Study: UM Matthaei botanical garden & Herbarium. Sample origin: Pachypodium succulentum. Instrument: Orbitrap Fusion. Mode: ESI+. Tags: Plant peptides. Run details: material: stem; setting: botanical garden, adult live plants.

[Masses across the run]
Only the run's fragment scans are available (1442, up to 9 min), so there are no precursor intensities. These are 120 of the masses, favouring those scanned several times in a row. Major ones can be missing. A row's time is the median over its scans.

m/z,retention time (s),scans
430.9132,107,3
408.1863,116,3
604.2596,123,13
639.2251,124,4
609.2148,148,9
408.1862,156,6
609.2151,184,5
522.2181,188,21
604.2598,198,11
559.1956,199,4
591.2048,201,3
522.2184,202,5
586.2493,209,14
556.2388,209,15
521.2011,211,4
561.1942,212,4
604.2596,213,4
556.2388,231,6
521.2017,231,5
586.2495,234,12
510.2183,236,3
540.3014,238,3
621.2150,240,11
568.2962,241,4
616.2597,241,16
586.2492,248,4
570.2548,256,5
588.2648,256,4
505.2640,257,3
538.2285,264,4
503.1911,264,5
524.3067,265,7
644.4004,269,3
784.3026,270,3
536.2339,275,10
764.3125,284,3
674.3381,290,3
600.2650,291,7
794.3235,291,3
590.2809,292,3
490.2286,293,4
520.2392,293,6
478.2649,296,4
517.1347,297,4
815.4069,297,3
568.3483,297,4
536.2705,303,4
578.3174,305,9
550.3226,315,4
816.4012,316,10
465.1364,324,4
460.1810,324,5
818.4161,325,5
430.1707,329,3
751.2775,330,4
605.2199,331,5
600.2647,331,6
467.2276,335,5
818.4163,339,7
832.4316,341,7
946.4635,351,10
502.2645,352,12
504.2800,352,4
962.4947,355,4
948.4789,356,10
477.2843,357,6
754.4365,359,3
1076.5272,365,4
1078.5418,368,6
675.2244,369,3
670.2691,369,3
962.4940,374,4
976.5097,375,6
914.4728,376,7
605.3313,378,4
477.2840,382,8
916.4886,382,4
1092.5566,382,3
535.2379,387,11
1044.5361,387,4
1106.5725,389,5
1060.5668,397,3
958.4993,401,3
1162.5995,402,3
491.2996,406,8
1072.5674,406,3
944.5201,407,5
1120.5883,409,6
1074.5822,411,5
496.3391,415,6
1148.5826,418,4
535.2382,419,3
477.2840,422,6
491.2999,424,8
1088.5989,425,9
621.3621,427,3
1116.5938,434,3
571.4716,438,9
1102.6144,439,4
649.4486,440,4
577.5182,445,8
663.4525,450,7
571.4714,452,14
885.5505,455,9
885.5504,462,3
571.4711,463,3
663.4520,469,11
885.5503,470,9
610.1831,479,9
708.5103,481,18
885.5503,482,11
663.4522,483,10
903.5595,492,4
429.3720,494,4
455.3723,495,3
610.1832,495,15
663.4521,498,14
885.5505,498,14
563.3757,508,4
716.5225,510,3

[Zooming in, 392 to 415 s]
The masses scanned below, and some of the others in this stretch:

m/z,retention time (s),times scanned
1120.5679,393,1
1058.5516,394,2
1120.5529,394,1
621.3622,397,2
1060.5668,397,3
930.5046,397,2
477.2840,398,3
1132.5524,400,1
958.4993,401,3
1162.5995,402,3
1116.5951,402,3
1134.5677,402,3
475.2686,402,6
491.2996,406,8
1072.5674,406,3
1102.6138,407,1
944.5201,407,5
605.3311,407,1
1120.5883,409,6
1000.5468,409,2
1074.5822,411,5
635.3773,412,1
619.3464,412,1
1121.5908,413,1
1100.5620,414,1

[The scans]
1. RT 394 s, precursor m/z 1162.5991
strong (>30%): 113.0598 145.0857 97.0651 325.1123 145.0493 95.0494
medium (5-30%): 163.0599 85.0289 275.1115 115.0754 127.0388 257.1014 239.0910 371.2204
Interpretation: Ion C56H92NO24+, likely [M+NH4]+ of C56H88O24; structure open.
Assigned peaks: 85.0289 C4H5O2+ | 95.0494 C6H7O+ | 97.0651 C6H9O+ | 113.0598 C6H9O2+ | 115.0754 C6H11O2+ | 127.0388 C6H7O3+ | 145.0857 C7H13O3+ | 163.0599 C6H11O5+ | 239.0910 C12H15O5+ | 257.1014 C12H17O6+ | 275.1115 C12H19O7+ | 325.1123 C12H21O10+ | 371.2204 C23H31O4+

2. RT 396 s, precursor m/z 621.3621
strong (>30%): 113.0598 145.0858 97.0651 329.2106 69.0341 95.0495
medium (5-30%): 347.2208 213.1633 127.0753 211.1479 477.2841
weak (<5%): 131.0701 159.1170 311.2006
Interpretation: Composition C34H53O10+; not identified further. Likely class: Steroids and steroid derivatives.
Assigned peaks: 69.0341 C4H5O+ | 95.0495 C6H7O+ | 97.0651 C6H9O+ | 113.0598 C6H9O2+ | 127.0753 C7H11O2+ | 131.0701 C6H11O3+ | 145.0858 C7H13O3+ | 159.1170 C12H15+ | 211.1479 C16H19+ | 213.1633 C16H21+ | 311.2006 C21H27O2+ | 329.2106 C21H29O3+ | 347.2208 C21H31O4+ | 477.2841 C27H41O7+ loss of C7H12O3
Candidates for C34H52O10 [M+H]+, with the chance of each: 0.12 COC1CC(OC2C(O)CC(OC3CCC4(C)C(=CCC5C4CCC46C(=O)OC(C)C4CCC56O)C3)OC2C)OC(C)C1O | 0.88 not listed

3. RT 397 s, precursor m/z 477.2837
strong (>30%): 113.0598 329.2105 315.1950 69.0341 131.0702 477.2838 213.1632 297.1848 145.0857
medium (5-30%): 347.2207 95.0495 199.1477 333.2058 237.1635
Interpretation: Ion C27H41O7+, likely [M+H]+ of C27H40O7; structure open.
Assigned peaks: 69.0341 C4H5O+ | 95.0495 C6H7O+ | 113.0598 C6H9O2+ | 131.0702 C6H11O3+ | 145.0857 C7H13O3+ | 199.1477 C15H19+ | 213.1632 C16H21+ | 237.1635 C18H21+ | 297.1848 C20H25O2+ loss of C7H16O5 | 315.1950 C20H27O3+ loss of C7H14O4 | 329.2105 C21H29O3+ loss of C6H12O4 | 333.2058 C20H29O4+ loss of C7H12O3 | 347.2207 C21H31O4+ loss of C6H10O3 | 477.2838 C27H41O7+ (precursor)

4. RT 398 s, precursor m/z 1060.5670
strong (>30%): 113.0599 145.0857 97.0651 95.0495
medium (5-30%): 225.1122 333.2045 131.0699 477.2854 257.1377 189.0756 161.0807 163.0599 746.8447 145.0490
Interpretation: Ion C52H86NO21+, likely [M+NH4]+ of C52H82O21; structure open.
Assigned peaks: 95.0495 C6H7O+ | 97.0651 C6H9O+ | 113.0599 C6H9O2+ | 131.0699 C6H11O3+ | 145.0857 C7H13O3+ | 161.0807 C7H13O4+ | 163.0599 C6H11O5+ | 189.0756 C8H13O5+ | 225.1122 C12H17O4+ | 257.1377 C13H21O5+ | 333.2045 C20H29O4+ | 477.2854 C27H41O7+

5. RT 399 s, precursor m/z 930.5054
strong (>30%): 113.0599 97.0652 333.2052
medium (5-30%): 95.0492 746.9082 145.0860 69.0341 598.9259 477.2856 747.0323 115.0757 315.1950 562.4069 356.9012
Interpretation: Ion C46H76NO18+, likely [M+NH4]+ of C46H72O18; structure open.
Assigned peaks: 69.0341 C4H5O+ | 95.0492 C6H7O+ | 97.0652 C6H9O+ | 113.0599 C6H9O2+ | 115.0757 C6H11O2+ | 145.0860 C7H13O3+ | 315.1950 C20H27O3+ | 333.2052 C20H29O4+ | 477.2856 C27H41O7+

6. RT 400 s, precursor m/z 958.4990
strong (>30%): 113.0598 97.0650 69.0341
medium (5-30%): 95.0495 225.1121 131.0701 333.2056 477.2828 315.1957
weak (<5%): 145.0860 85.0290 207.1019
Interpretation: Ion C47H76NO19+, likely [M+NH4]+ of C47H72O19; structure open.
Assigned peaks: 69.0341 C4H5O+ | 85.0290 C4H5O2+ | 95.0495 C6H7O+ | 97.0650 C6H9O+ | 113.0598 C6H9O2+ | 131.0701 C6H11O3+ | 145.0860 C7H13O3+ | 207.1019 C12H15O3+ | 225.1121 C12H17O4+ | 315.1957 C20H27O3+ | 333.2056 C20H29O4+ | 477.2828 C27H41O7+

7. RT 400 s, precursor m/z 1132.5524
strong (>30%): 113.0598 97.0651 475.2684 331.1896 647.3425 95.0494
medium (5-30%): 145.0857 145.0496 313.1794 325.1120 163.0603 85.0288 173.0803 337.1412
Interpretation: Tentative composition C54H86NO24+.
Assigned peaks: 85.0288 C4H5O2+ | 95.0494 C6H7O+ | 97.0651 C6H9O+ | 113.0598 C6H9O2+ | 145.0857 C7H13O3+ | 163.0603 C6H11O5+ | 173.0803 C8H13O4+ | 313.1794 C20H25O3+ | 325.1120 C12H21O10+ | 331.1896 C20H27O4+ | 475.2684 C27H39O7+ | 647.3425 C35H51O11+

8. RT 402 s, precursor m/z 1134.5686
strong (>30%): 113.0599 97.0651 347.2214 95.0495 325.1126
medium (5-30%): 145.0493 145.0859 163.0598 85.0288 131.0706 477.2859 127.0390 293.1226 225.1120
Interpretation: Ion C54H88NO24+, likely [M+NH4]+ of C54H84O24; structure open.
Assigned peaks: 85.0288 C4H5O2+ | 95.0495 C6H7O+ | 97.0651 C6H9O+ | 113.0599 C6H9O2+ | 127.0390 C6H7O3+ | 131.0706 C6H11O3+ | 145.0859 C7H13O3+ | 163.0598 C6H11O5+ | 225.1120 C12H17O4+ | 293.1226 C12H21O8+ | 325.1126 C12H21O10+ | 347.2214 C21H31O4+ | 477.2859 C27H41O7+

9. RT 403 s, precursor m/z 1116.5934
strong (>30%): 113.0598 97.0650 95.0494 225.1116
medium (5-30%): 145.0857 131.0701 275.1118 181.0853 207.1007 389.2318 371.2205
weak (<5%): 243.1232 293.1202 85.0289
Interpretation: Ion C55H90NO22+, likely [M+NH4]+ of C55H86O22; structure open.
Assigned peaks: 85.0289 C4H5O2+ | 95.0494 C6H7O+ | 97.0650 C6H9O+ | 113.0598 C6H9O2+ | 131.0701 C6H11O3+ | 145.0857 C7H13O3+ | 181.0853 C10H13O3+ | 207.1007 C12H15O3+ | 225.1116 C12H17O4+ | 243.1232 C12H19O5+ | 275.1118 C12H19O7+ | 371.2205 C23H31O4+ | 389.2318 C23H33O5+
Candidates for C55H86O22 [M+NH4]+, with the chance of each: 0.10 COC1=C(OC2CC(OC)C(OC3CC(OC)C(OC4OC(C)C(OC5OC(CO)C(O)C(O)C5O)C(OC)C4O)C(C)O3)C(C)O2)C(C)OC(OC2CCC3(C)C(=CCC4C3CCC3(C)C5C6COC5(C)OC43O6)C2)C1 | 0.90 not listed

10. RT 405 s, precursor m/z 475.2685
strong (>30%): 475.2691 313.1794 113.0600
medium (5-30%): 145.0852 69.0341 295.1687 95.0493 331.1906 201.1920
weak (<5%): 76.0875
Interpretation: Composition C27H39O7+; not identified further.
Assigned peaks: 69.0341 C4H5O+ | 95.0493 C6H7O+ | 113.0600 C6H9O2+ | 145.0852 C7H13O3+ | 295.1687 C20H23O2+ loss of C7H16O5 | 313.1794 C20H25O3+ loss of C7H14O4 | 331.1906 C20H27O4+ loss of C7H12O3 | 475.2691 C27H39O7+ (precursor)

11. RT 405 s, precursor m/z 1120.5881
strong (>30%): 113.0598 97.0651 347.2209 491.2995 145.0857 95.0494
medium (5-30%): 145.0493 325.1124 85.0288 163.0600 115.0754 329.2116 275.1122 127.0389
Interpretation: Ion C54H90NO23+, likely [M+NH4]+ of C54H86O23; structure open. Likely class: Organooxygen compounds.
Assigned peaks: 85.0288 C4H5O2+ | 95.0494 C6H7O+ | 97.0651 C6H9O+ | 113.0598 C6H9O2+ | 115.0754 C6H11O2+ | 127.0389 C6H7O3+ | 145.0857 C7H13O3+ | 163.0600 C6H11O5+ | 275.1122 C12H19O7+ | 325.1124 C12H21O10+ | 329.2116 C21H29O3+ | 347.2209 C21H31O4+ | 491.2995 C28H43O7+
Candidates for C54H86O23 [M+NH4]+, with the chance of each: 0.06 COC1CC(OC2CCC3(C)C(=CCC4C3CCC3(C)C5C6COC5(C)OC43O6)C2)OC(C)C1OC1CC(OC)C(OC2CC(OC)C(OC3OC(COC4OC(CO)C(O)C(O)C4O)C(O)C(O)C3O)C(C)O2)C(C)O1 (in silico) | 0.04 COC1CC(OC2CCC3(C)C(=CCC4C3CCC3(C)C5C6COC5(C)OC43O6)C2)OC(C)C1OC1CC(OC)C(OC2CC(OC)C(OC3OC(CO)C(OC4OC(CO)C(O)C(O)C4O)C(O)C3O)C(C)O2)C(C)O1 (in silico) | 0.90 not listed

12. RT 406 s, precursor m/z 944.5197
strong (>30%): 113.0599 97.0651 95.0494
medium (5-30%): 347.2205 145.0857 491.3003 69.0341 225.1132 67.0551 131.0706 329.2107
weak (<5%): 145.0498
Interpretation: Ion C47H78NO18+, likely [M+NH4]+ of C47H74O18; structure open. Likely class: Organooxygen compounds.
Assigned peaks: 67.0551 C5H7+ | 69.0341 C4H5O+ | 95.0494 C6H7O+ | 97.0651 C6H9O+ | 113.0599 C6H9O2+ | 131.0706 C6H11O3+ | 145.0857 C7H13O3+ | 329.2107 C21H29O3+ | 347.2205 C21H31O4+ | 491.3003 C28H43O7+
Candidates for C47H74O18 [M+NH4]+, with the chance of each: 0.06 COC1CC(OC2C(O)CC(OC3CCC4(C)C(=CCC5C4CCC4(C)C6C7COC6(C)OC54O7)C3)OC2C)OC(C)C1OC1CC(OC)C(OC2OC(CO)C(O)C(O)C2O)C(C)O1 (in silico) | 0.04 COC1CC(OC2CCC3(C)C(=CCC4C3CCC3(C)C5C6COC5(C)OC43O6)C2)OC(C)C1OC1CC(O)C(OC2CC(OC)C(OC3OC(CO)C(O)C(O)C3O)C(C)O2)C(C)O1 (in silico) | 0.90 not listed

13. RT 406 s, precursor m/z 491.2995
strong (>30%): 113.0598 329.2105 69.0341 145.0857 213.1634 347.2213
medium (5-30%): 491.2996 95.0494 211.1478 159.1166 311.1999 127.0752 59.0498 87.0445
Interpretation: Composition C28H43O7+; not identified further.
Assigned peaks: 59.0498 C3H7O+ | 69.0341 C4H5O+ | 87.0445 C4H7O2+ | 95.0494 C6H7O+ | 113.0598 C6H9O2+ | 127.0752 C7H11O2+ | 145.0857 C7H13O3+ | 159.1166 C12H15+ | 211.1478 C16H19+ | 213.1634 C16H21+ | 311.1999 C21H27O2+ loss of C7H16O5 | 329.2105 C21H29O3+ loss of C7H14O4 | 347.2213 C21H31O4+ loss of C7H12O3 | 491.2996 C28H43O7+ (precursor)

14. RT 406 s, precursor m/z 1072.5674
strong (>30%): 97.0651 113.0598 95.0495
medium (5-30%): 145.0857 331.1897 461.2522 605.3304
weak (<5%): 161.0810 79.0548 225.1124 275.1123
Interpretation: Ion C53H86NO21+, likely [M+NH4]+ of C53H82O21; structure open.
Assigned peaks: 79.0548 C6H7+ | 95.0495 C6H7O+ | 97.0651 C6H9O+ | 113.0598 C6H9O2+ | 145.0857 C7H13O3+ | 161.0810 C7H13O4+ | 225.1124 C12H17O4+ | 275.1123 C12H19O7+ | 331.1897 C20H27O4+ | 461.2522 C26H37O7+ | 605.3304 C33H49O10+

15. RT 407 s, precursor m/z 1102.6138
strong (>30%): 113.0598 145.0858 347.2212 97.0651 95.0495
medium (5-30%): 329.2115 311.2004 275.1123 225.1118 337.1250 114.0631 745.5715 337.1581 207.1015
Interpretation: Ion C55H92NO21+, likely [M+NH4]+ of C55H88O21; structure open.
Assigned peaks: 95.0495 C6H7O+ | 97.0651 C6H9O+ | 113.0598 C6H9O2+ | 145.0858 C7H13O3+ | 207.1015 C12H15O3+ | 225.1118 C12H17O4+ | 275.1123 C12H19O7+ | 311.2004 C21H27O2+ | 329.2115 C21H29O3+ | 337.1581 C25H21O+ | 347.2212 C21H31O4+
Candidates for C55H88O21 [M+NH4]+, with the chance of each: 0.12 COC1CC(OC2CCC3(C)C(=CCC45OC(C)C6CCC(=O)C6(C)C(CC43)O5)C2)OC(C)C1OC1CC(OC)C(OC2CC(OC)C(OC3CC(OC)C(OC4OC(CO)C(O)C(O)C4O)C(C)O3)C(C)O2)C(C)O1 | 0.88 not listed

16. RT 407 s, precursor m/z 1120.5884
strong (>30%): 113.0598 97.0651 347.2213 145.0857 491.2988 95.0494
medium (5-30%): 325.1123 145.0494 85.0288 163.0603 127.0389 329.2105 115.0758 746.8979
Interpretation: Ion C54H90NO23+, likely [M+NH4]+ of C54H86O23; structure open.
Assigned peaks: 85.0288 C4H5O2+ | 95.0494 C6H7O+ | 97.0651 C6H9O+ | 113.0598 C6H9O2+ | 115.0758 C6H11O2+ | 127.0389 C6H7O3+ | 145.0857 C7H13O3+ | 163.0603 C6H11O5+ | 325.1123 C12H21O10+ | 329.2105 C21H29O3+ | 347.2213 C21H31O4+ | 491.2988 C28H43O7+
Candidates for C54H86O23 [M+NH4]+, with the chance of each: 0.06 COC1CC(OC2CCC3(C)C(=CCC4C3CCC3(C)C5C6COC5(C)OC43O6)C2)OC(C)C1OC1CC(OC)C(OC2CC(OC)C(OC3OC(COC4OC(CO)C(O)C(O)C4O)C(O)C(O)C3O)C(C)O2)C(C)O1 (in silico) | 0.04 COC1CC(OC2CCC3(C)C(=CCC4C3CCC3(C)C5C6COC5(C)OC43O6)C2)OC(C)C1OC1CC(OC)C(OC2CC(OC)C(OC3OC(CO)C(OC4OC(CO)C(O)C(O)C4O)C(O)C3O)C(C)O2)C(C)O1 (in silico) | 0.90 not listed

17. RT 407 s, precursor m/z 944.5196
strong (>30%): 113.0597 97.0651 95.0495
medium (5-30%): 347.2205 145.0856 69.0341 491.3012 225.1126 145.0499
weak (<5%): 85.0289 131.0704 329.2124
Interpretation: Ion C47H78NO18+, likely [M+NH4]+ of C47H74O18; structure open.
Assigned peaks: 69.0341 C4H5O+ | 85.0289 C4H5O2+ | 95.0495 C6H7O+ | 97.0651 C6H9O+ | 113.0597 C6H9O2+ | 131.0704 C6H11O3+ | 145.0856 C7H13O3+ | 225.1126 C12H17O4+ | 347.2205 C21H31O4+ | 491.3012 C28H43O7+
Candidates for C47H74O18 [M+NH4]+, with the chance of each: 0.06 COC1CC(OC2C(O)CC(OC3CCC4(C)C(=CCC5C4CCC4(C)C6C7COC6(C)OC54O7)C3)OC2C)OC(C)C1OC1CC(OC)C(OC2OC(CO)C(O)C(O)C2O)C(C)O1 (in silico) | 0.04 COC1CC(OC2CCC3(C)C(=CCC4C3CCC3(C)C5C6COC5(C)OC43O6)C2)OC(C)C1OC1CC(O)C(OC2CC(OC)C(OC3OC(CO)C(O)C(O)C3O)C(C)O2)C(C)O1 (in silico) | 0.90 not listed

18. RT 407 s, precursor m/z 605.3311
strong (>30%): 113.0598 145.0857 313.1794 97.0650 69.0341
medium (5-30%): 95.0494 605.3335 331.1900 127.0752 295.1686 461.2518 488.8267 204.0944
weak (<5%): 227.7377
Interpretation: Ion C33H49O10+, likely [M+H]+ of C33H48O10; structure open.
Assigned peaks: 69.0341 C4H5O+ | 95.0494 C6H7O+ | 97.0650 C6H9O+ | 113.0598 C6H9O2+ | 127.0752 C7H11O2+ | 145.0857 C7H13O3+ | 295.1686 C20H23O2+ | 313.1794 C20H25O3+ | 331.1900 C20H27O4+ | 461.2518 C26H37O7+ loss of C7H12O3 | 605.3335 C33H49O10+ (precursor)

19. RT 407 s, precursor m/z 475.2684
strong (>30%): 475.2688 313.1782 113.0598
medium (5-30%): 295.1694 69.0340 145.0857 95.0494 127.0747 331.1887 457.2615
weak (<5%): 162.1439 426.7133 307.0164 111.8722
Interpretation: Composition C27H39O7+; not identified further.
Assigned peaks: 69.0340 C4H5O+ | 95.0494 C6H7O+ | 113.0598 C6H9O2+ | 127.0747 C7H11O2+ | 145.0857 C7H13O3+ | 295.1694 C20H23O2+ loss of C7H16O5 | 313.1782 C20H25O3+ loss of C7H14O4 | 331.1887 C20H27O4+ loss of C7H12O3 | 475.2688 C27H39O7+ (precursor)

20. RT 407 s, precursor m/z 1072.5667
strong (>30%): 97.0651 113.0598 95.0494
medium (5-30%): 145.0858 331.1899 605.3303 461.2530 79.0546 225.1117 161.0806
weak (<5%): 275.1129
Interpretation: Ion C53H86NO21+, likely [M+NH4]+ of C53H82O21; structure open.
Assigned peaks: 79.0546 C6H7+ | 95.0494 C6H7O+ | 97.0651 C6H9O+ | 113.0598 C6H9O2+ | 145.0858 C7H13O3+ | 161.0806 C7H13O4+ | 225.1117 C12H17O4+ | 275.1129 C12H19O7+ | 331.1899 C20H27O4+ | 461.2530 C26H37O7+ | 605.3303 C33H49O10+

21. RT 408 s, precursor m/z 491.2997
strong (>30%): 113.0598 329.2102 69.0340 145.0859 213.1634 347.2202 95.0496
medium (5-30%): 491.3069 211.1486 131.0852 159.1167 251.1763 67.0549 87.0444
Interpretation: Composition C28H43O7+; not identified further.
Assigned peaks: 67.0549 C5H7+ | 69.0340 C4H5O+ | 87.0444 C4H7O2+ | 95.0496 C6H7O+ | 113.0598 C6H9O2+ | 131.0852 C10H11+ | 145.0859 C7H13O3+ | 159.1167 C12H15+ | 211.1486 C16H19+ | 213.1634 C16H21+ | 329.2102 C21H29O3+ loss of C7H14O4 | 347.2202 C21H31O4+ loss of C7H12O3

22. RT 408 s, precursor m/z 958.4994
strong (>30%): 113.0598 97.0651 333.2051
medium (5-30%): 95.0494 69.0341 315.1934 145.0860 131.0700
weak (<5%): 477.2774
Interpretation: Ion C47H76NO19+, likely [M+NH4]+ of C47H72O19; structure open.
Assigned peaks: 69.0341 C4H5O+ | 95.0494 C6H7O+ | 97.0651 C6H9O+ | 113.0598 C6H9O2+ | 131.0700 C6H11O3+ | 145.0860 C7H13O3+ | 333.2051 C20H29O4+ | 477.2774 C34H37O2+

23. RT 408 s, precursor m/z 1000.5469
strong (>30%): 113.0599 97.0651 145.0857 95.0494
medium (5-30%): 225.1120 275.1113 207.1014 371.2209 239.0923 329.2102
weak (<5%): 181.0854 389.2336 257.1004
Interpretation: Ion C50H82NO19+, likely [M+NH4]+ of C50H78O19; structure open.
Assigned peaks: 95.0494 C6H7O+ | 97.0651 C6H9O+ | 113.0599 C6H9O2+ | 145.0857 C7H13O3+ | 181.0854 C10H13O3+ | 207.1014 C12H15O3+ | 225.1120 C12H17O4+ | 275.1113 C12H19O7+ | 329.2102 C21H29O3+ | 371.2209 C23H31O4+ | 389.2336 C23H33O5+

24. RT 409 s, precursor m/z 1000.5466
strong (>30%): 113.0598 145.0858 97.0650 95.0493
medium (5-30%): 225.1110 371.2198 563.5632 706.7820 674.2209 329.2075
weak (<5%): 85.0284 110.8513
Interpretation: Ion C50H82NO19+, likely [M+NH4]+ of C50H78O19; structure open.
Assigned peaks: 85.0284 C4H5O2+ | 95.0493 C6H7O+ | 97.0650 C6H9O+ | 113.0598 C6H9O2+ | 145.0858 C7H13O3+ | 225.1110 C12H17O4+ | 371.2198 C23H31O4+

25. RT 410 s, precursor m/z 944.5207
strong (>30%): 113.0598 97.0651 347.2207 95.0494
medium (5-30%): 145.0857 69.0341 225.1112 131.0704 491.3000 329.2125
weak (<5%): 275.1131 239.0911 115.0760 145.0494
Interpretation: Ion C47H78NO18+, likely [M+NH4]+ of C47H74O18; structure open. Likely class: Organooxygen compounds.
Assigned peaks: 69.0341 C4H5O+ | 95.0494 C6H7O+ | 97.0651 C6H9O+ | 113.0598 C6H9O2+ | 115.0760 C6H11O2+ | 131.0704 C6H11O3+ | 145.0857 C7H13O3+ | 225.1112 C12H17O4+ | 239.0911 C12H15O5+ | 275.1131 C12H19O7+ | 347.2207 C21H31O4+ | 491.3000 C28H43O7+
Candidates for C47H74O18 [M+NH4]+, with the chance of each: 0.06 COC1CC(OC2C(O)CC(OC3CCC4(C)C(=CCC5C4CCC4(C)C6C7COC6(C)OC54O7)C3)OC2C)OC(C)C1OC1CC(OC)C(OC2OC(CO)C(O)C(O)C2O)C(C)O1 (in silico) | 0.04 COC1CC(OC2CCC3(C)C(=CCC4C3CCC3(C)C5C6COC5(C)OC43O6)C2)OC(C)C1OC1CC(O)C(OC2CC(OC)C(OC3OC(CO)C(O)C(O)C3O)C(C)O2)C(C)O1 (in silico) | 0.90 not listed

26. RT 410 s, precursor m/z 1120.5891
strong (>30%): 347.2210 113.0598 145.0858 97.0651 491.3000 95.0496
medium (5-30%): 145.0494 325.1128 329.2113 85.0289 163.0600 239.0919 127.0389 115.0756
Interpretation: Ion C54H90NO23+, likely [M+NH4]+ of C54H86O23; structure open. Likely class: Organooxygen compounds.
Assigned peaks: 85.0289 C4H5O2+ | 95.0496 C6H7O+ | 97.0651 C6H9O+ | 113.0598 C6H9O2+ | 115.0756 C6H11O2+ | 127.0389 C6H7O3+ | 145.0858 C7H13O3+ | 163.0600 C6H11O5+ | 239.0919 C12H15O5+ | 325.1128 C12H21O10+ | 329.2113 C21H29O3+ | 347.2210 C21H31O4+ | 491.3000 C28H43O7+
Candidates for C54H86O23 [M+NH4]+, with the chance of each: 0.06 COC1CC(OC2CCC3(C)C(=CCC4C3CCC3(C)C5C6COC5(C)OC43O6)C2)OC(C)C1OC1CC(OC)C(OC2CC(OC)C(OC3OC(COC4OC(CO)C(O)C(O)C4O)C(O)C(O)C3O)C(C)O2)C(C)O1 (in silico) | 0.04 COC1CC(OC2CCC3(C)C(=CCC4C3CCC3(C)C5C6COC5(C)OC43O6)C2)OC(C)C1OC1CC(OC)C(OC2CC(OC)C(OC3OC(CO)C(OC4OC(CO)C(O)C(O)C4O)C(O)C3O)C(C)O2)C(C)O1 (in silico) | 0.90 not listed

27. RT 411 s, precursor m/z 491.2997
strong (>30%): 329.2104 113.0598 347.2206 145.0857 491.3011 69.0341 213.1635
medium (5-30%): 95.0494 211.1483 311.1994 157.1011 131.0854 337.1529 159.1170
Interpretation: Composition C28H43O7+; not identified further.
Assigned peaks: 69.0341 C4H5O+ | 95.0494 C6H7O+ | 113.0598 C6H9O2+ | 131.0854 C10H11+ | 145.0857 C7H13O3+ | 157.1011 C12H13+ | 159.1170 C12H15+ | 211.1483 C16H19+ | 213.1635 C16H21+ | 311.1994 C21H27O2+ loss of C7H16O5 | 329.2104 C21H29O3+ loss of C7H14O4 | 347.2206 C21H31O4+ loss of C7H12O3 | 491.3011 C28H43O7+ (precursor)

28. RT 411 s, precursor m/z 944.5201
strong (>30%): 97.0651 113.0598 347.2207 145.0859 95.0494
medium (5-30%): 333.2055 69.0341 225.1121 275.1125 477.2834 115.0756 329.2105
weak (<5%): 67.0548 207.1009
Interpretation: Ion C47H78NO18+, likely [M+NH4]+ of C47H74O18; structure open.
Assigned peaks: 67.0548 C5H7+ | 69.0341 C4H5O+ | 95.0494 C6H7O+ | 97.0651 C6H9O+ | 113.0598 C6H9O2+ | 115.0756 C6H11O2+ | 145.0859 C7H13O3+ | 207.1009 C12H15O3+ | 225.1121 C12H17O4+ | 275.1125 C12H19O7+ | 329.2105 C21H29O3+ | 333.2055 C20H29O4+ | 347.2207 C21H31O4+ | 477.2834 C27H41O7+
Candidates for C47H74O18 [M+NH4]+, with the chance of each: 0.06 COC1CC(OC2C(O)CC(OC3CCC4(C)C(=CCC5C4CCC4(C)C6C7COC6(C)OC54O7)C3)OC2C)OC(C)C1OC1CC(OC)C(OC2OC(CO)C(O)C(O)C2O)C(C)O1 (in silico) | 0.04 COC1CC(OC2CCC3(C)C(=CCC4C3CCC3(C)C5C6COC5(C)OC43O6)C2)OC(C)C1OC1CC(O)C(OC2CC(OC)C(OC3OC(CO)C(O)C(O)C3O)C(C)O2)C(C)O1 (in silico) | 0.90 not listed

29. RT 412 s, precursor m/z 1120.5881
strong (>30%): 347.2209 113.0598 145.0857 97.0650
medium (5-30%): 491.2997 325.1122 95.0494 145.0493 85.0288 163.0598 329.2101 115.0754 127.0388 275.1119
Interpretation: Ion C54H90NO23+, likely [M+NH4]+ of C54H86O23; structure open. Likely class: Organooxygen compounds.
Assigned peaks: 85.0288 C4H5O2+ | 95.0494 C6H7O+ | 97.0650 C6H9O+ | 113.0598 C6H9O2+ | 115.0754 C6H11O2+ | 127.0388 C6H7O3+ | 145.0857 C7H13O3+ | 163.0598 C6H11O5+ | 275.1119 C12H19O7+ | 325.1122 C12H21O10+ | 329.2101 C21H29O3+ | 347.2209 C21H31O4+ | 491.2997 C28H43O7+
Candidates for C54H86O23 [M+NH4]+, with the chance of each: 0.06 COC1CC(OC2CCC3(C)C(=CCC4C3CCC3(C)C5C6COC5(C)OC43O6)C2)OC(C)C1OC1CC(OC)C(OC2CC(OC)C(OC3OC(COC4OC(CO)C(O)C(O)C4O)C(O)C(O)C3O)C(C)O2)C(C)O1 (in silico) | 0.04 COC1CC(OC2CCC3(C)C(=CCC4C3CCC3(C)C5C6COC5(C)OC43O6)C2)OC(C)C1OC1CC(OC)C(OC2CC(OC)C(OC3OC(CO)C(OC4OC(CO)C(O)C(O)C4O)C(O)C3O)C(C)O2)C(C)O1 (in silico) | 0.90 not listed

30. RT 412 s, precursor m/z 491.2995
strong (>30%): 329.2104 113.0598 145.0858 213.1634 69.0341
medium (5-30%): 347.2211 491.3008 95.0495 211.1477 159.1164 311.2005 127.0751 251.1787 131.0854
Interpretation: Composition C28H43O7+; not identified further.
Assigned peaks: 69.0341 C4H5O+ | 95.0495 C6H7O+ | 113.0598 C6H9O2+ | 127.0751 C7H11O2+ | 131.0854 C10H11+ | 145.0858 C7H13O3+ | 159.1164 C12H15+ | 211.1477 C16H19+ | 213.1634 C16H21+ | 251.1787 C19H23+ | 311.2005 C21H27O2+ loss of C7H16O5 | 329.2104 C21H29O3+ loss of C7H14O4 | 347.2211 C21H31O4+ loss of C7H12O3 | 491.3008 C28H43O7+ (precursor)

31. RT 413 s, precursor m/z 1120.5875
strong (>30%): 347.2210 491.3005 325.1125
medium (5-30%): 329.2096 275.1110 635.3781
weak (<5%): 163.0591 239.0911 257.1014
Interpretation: Ion C54H90NO23+, likely [M+NH4]+ of C54H86O23; structure open. Likely class: Organooxygen compounds.
Assigned peaks: 163.0591 C6H11O5+ | 239.0911 C12H15O5+ | 257.1014 C12H17O6+ | 275.1110 C12H19O7+ | 325.1125 C12H21O10+ | 329.2096 C21H29O3+ | 347.2210 C21H31O4+ | 491.3005 C28H43O7+ | 635.3781 C35H55O10+

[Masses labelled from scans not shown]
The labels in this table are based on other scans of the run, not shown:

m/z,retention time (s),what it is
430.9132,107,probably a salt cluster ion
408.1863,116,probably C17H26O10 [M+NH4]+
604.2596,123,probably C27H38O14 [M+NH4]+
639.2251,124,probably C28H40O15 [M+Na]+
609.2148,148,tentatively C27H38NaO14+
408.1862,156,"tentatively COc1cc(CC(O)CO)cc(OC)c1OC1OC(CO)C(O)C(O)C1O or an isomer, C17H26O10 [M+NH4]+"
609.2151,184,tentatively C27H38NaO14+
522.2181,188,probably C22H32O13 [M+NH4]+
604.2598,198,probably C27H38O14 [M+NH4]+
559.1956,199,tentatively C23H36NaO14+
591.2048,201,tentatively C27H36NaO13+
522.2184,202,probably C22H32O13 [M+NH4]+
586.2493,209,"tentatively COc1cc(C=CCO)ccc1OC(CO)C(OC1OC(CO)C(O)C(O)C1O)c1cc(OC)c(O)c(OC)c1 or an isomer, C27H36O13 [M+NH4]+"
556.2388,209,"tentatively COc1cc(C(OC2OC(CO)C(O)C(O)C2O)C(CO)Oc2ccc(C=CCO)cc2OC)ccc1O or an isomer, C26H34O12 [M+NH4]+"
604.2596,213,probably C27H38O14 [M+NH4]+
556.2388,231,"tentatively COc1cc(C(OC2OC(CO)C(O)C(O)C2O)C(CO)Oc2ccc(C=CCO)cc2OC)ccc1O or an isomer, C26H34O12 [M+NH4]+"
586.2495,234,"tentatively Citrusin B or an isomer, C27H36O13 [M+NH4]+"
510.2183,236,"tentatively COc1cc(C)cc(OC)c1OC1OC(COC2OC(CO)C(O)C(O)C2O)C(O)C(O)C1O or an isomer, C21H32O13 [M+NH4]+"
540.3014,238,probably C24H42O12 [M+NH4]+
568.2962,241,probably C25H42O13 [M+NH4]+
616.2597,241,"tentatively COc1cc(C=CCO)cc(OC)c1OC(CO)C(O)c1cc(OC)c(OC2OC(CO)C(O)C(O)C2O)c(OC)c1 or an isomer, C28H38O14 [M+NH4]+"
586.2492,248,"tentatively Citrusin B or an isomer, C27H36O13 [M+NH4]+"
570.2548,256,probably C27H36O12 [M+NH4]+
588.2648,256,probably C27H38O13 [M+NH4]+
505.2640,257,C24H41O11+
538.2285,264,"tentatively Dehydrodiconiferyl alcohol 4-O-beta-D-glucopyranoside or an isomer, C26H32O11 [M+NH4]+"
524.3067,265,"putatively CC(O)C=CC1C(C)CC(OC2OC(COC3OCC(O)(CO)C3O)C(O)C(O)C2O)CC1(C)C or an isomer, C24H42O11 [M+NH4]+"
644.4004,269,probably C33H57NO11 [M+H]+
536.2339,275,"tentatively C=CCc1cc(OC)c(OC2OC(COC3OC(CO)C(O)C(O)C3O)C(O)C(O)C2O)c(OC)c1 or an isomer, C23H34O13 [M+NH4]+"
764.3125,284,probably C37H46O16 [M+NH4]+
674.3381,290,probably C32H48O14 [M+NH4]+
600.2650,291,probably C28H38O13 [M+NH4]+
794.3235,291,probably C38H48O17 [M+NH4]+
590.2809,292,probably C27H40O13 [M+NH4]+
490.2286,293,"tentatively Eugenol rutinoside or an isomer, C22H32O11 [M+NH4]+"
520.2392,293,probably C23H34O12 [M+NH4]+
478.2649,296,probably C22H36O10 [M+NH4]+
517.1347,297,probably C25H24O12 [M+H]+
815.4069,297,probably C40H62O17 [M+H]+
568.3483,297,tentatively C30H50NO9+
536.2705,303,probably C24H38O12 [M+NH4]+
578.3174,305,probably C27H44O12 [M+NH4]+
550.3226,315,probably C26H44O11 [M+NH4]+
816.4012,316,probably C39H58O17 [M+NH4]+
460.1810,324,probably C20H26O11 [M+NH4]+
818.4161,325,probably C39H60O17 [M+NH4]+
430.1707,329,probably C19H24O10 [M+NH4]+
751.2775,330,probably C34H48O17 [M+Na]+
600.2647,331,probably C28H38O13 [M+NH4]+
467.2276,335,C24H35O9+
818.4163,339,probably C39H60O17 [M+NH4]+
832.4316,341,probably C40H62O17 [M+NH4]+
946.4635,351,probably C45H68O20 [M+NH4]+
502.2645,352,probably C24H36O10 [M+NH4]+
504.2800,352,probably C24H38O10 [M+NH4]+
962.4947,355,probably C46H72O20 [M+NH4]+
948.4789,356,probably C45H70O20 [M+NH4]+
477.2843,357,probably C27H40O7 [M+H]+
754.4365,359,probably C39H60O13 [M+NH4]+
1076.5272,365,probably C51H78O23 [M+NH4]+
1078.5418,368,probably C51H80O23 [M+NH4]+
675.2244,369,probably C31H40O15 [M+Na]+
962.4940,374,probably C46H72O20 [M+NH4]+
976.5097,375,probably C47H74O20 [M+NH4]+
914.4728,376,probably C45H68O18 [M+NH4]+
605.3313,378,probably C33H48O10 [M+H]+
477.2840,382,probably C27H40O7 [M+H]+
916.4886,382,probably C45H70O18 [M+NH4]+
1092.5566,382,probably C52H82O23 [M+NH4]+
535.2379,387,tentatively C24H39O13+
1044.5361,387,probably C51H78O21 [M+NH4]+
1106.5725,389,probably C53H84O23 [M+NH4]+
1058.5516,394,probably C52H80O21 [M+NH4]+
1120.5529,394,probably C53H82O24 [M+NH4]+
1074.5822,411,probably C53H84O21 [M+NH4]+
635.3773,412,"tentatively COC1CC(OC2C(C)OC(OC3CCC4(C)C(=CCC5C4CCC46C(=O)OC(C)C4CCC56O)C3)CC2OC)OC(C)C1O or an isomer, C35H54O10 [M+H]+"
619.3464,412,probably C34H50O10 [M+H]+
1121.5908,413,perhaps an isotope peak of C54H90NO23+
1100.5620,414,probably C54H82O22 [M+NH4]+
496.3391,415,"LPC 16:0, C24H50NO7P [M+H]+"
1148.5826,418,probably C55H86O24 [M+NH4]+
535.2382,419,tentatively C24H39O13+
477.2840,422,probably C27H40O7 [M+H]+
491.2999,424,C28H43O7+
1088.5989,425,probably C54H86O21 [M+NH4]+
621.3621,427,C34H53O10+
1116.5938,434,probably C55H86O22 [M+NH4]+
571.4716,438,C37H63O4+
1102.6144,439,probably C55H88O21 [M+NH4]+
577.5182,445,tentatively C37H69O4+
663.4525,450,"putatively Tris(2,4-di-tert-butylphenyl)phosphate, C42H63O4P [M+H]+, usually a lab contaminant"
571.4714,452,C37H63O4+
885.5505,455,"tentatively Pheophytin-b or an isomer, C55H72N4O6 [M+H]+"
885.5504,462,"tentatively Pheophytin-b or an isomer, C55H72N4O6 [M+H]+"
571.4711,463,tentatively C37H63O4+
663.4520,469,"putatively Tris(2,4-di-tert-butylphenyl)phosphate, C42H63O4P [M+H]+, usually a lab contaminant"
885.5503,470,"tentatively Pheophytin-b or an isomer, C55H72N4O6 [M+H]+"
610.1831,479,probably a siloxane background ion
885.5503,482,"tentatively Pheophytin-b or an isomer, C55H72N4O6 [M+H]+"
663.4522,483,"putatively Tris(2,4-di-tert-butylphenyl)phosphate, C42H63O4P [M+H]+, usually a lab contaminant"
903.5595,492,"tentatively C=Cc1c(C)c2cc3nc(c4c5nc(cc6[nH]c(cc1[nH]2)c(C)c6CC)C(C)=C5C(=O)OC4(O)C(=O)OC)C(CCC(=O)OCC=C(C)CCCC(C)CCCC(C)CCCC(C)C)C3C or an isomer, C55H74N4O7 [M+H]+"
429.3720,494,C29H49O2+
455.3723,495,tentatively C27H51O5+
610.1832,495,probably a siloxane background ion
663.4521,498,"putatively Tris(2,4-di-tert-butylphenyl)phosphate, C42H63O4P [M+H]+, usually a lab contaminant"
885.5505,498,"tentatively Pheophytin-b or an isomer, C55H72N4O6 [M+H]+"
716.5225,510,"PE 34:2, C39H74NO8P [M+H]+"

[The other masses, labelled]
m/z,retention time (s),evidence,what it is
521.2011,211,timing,probably [M+H-H2O]+ of the molecule that gives 556.2388 (C26H34O12)
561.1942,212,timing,probably [M+Na]+ of the molecule that gives 556.2388 (C26H34O12)
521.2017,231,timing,probably [M+H-H2O]+ of the molecule that gives 556.2388 (C26H34O12)
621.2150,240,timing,probably [M+Na]+ of the molecule that gives 616.2597 (C28H38O14)
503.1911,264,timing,probably [M+H-H2O]+ of the molecule that gives 538.2285 (C26H32O11)
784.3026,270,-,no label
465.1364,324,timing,probably [M+Na]+ of the molecule that gives 460.1810 (C20H26O11)
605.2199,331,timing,probably [M+Na]+ of the molecule that gives 600.2647 (C28H38O13)
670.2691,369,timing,probably [M+NH4]+ of the molecule that gives 675.2244 (C31H40O15)
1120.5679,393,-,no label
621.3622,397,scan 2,C34H53O10+
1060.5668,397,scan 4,probably C52H82O21 [M+NH4]+
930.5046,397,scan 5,probably C46H72O18 [M+NH4]+
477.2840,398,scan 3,probably C27H40O7 [M+H]+
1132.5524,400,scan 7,tentatively C54H86NO24+
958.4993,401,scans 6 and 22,probably C47H72O19 [M+NH4]+
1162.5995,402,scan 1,probably C56H88O24 [M+NH4]+
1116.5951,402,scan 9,probably C55H86O22 [M+NH4]+
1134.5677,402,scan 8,probably C54H84O24 [M+NH4]+
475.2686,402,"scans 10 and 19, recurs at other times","C27H39O7+ (perhaps background, or a peak's tail)"
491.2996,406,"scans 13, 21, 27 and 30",C28H43O7+
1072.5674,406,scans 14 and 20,probably C53H82O21 [M+NH4]+
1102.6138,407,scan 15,probably C55H88O21 [M+NH4]+
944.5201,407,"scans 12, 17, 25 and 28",probably C47H74O18 [M+NH4]+
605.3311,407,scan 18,probably C33H48O10 [M+H]+
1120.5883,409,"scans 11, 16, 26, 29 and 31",probably C54H86O23 [M+NH4]+
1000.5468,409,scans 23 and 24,probably C50H78O19 [M+NH4]+
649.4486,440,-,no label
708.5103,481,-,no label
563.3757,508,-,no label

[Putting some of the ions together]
- At 209 s, 3 masses probably come from one molecule, tentatively COc1cc(C(OC2OC(CO)C(O)C(O)C2O)C(CO)Oc2ccc(C=CCO)cc2OC)ccc1O or an isomer (C26H34O12): 556.2388 [M+NH4]+, 561.1942 [M+Na]+ and 521.2011 [M+H-H2O]+.
- At 231 s, 2 masses probably come from one molecule, tentatively COc1cc(C(OC2OC(CO)C(O)C(O)C2O)C(CO)Oc2ccc(C=CCO)cc2OC)ccc1O or an isomer (C26H34O12): 556.2388 [M+NH4]+ and 521.2017 [M+H-H2O]+.
- At 241 s, 2 masses probably come from one molecule, tentatively COc1cc(C=CCO)cc(OC)c1OC(CO)C(O)c1cc(OC)c(OC2OC(CO)C(O)C(O)C2O)c(OC)c1 or an isomer (C28H38O14): 616.2597 [M+NH4]+ and 621.2150 [M+Na]+.
- At 264 s, 2 masses probably come from one molecule, tentatively Dehydrodiconiferyl alcohol 4-O-beta-D-glucopyranoside or an isomer (C26H32O11): 538.2285 [M+NH4]+ and 503.1911 [M+H-H2O]+.
- At 324 s, 2 masses probably come from one molecule, C20H26O11: 460.1810 [M+NH4]+ and 465.1364 [M+Na]+.
- At 331 s, 2 masses probably come from one molecule, C28H38O13: 600.2647 [M+NH4]+ and 605.2199 [M+Na]+.
- At 369 s, 2 masses probably come from one molecule, C31H40O15: 675.2244 [M+Na]+ and 670.2691 [M+NH4]+.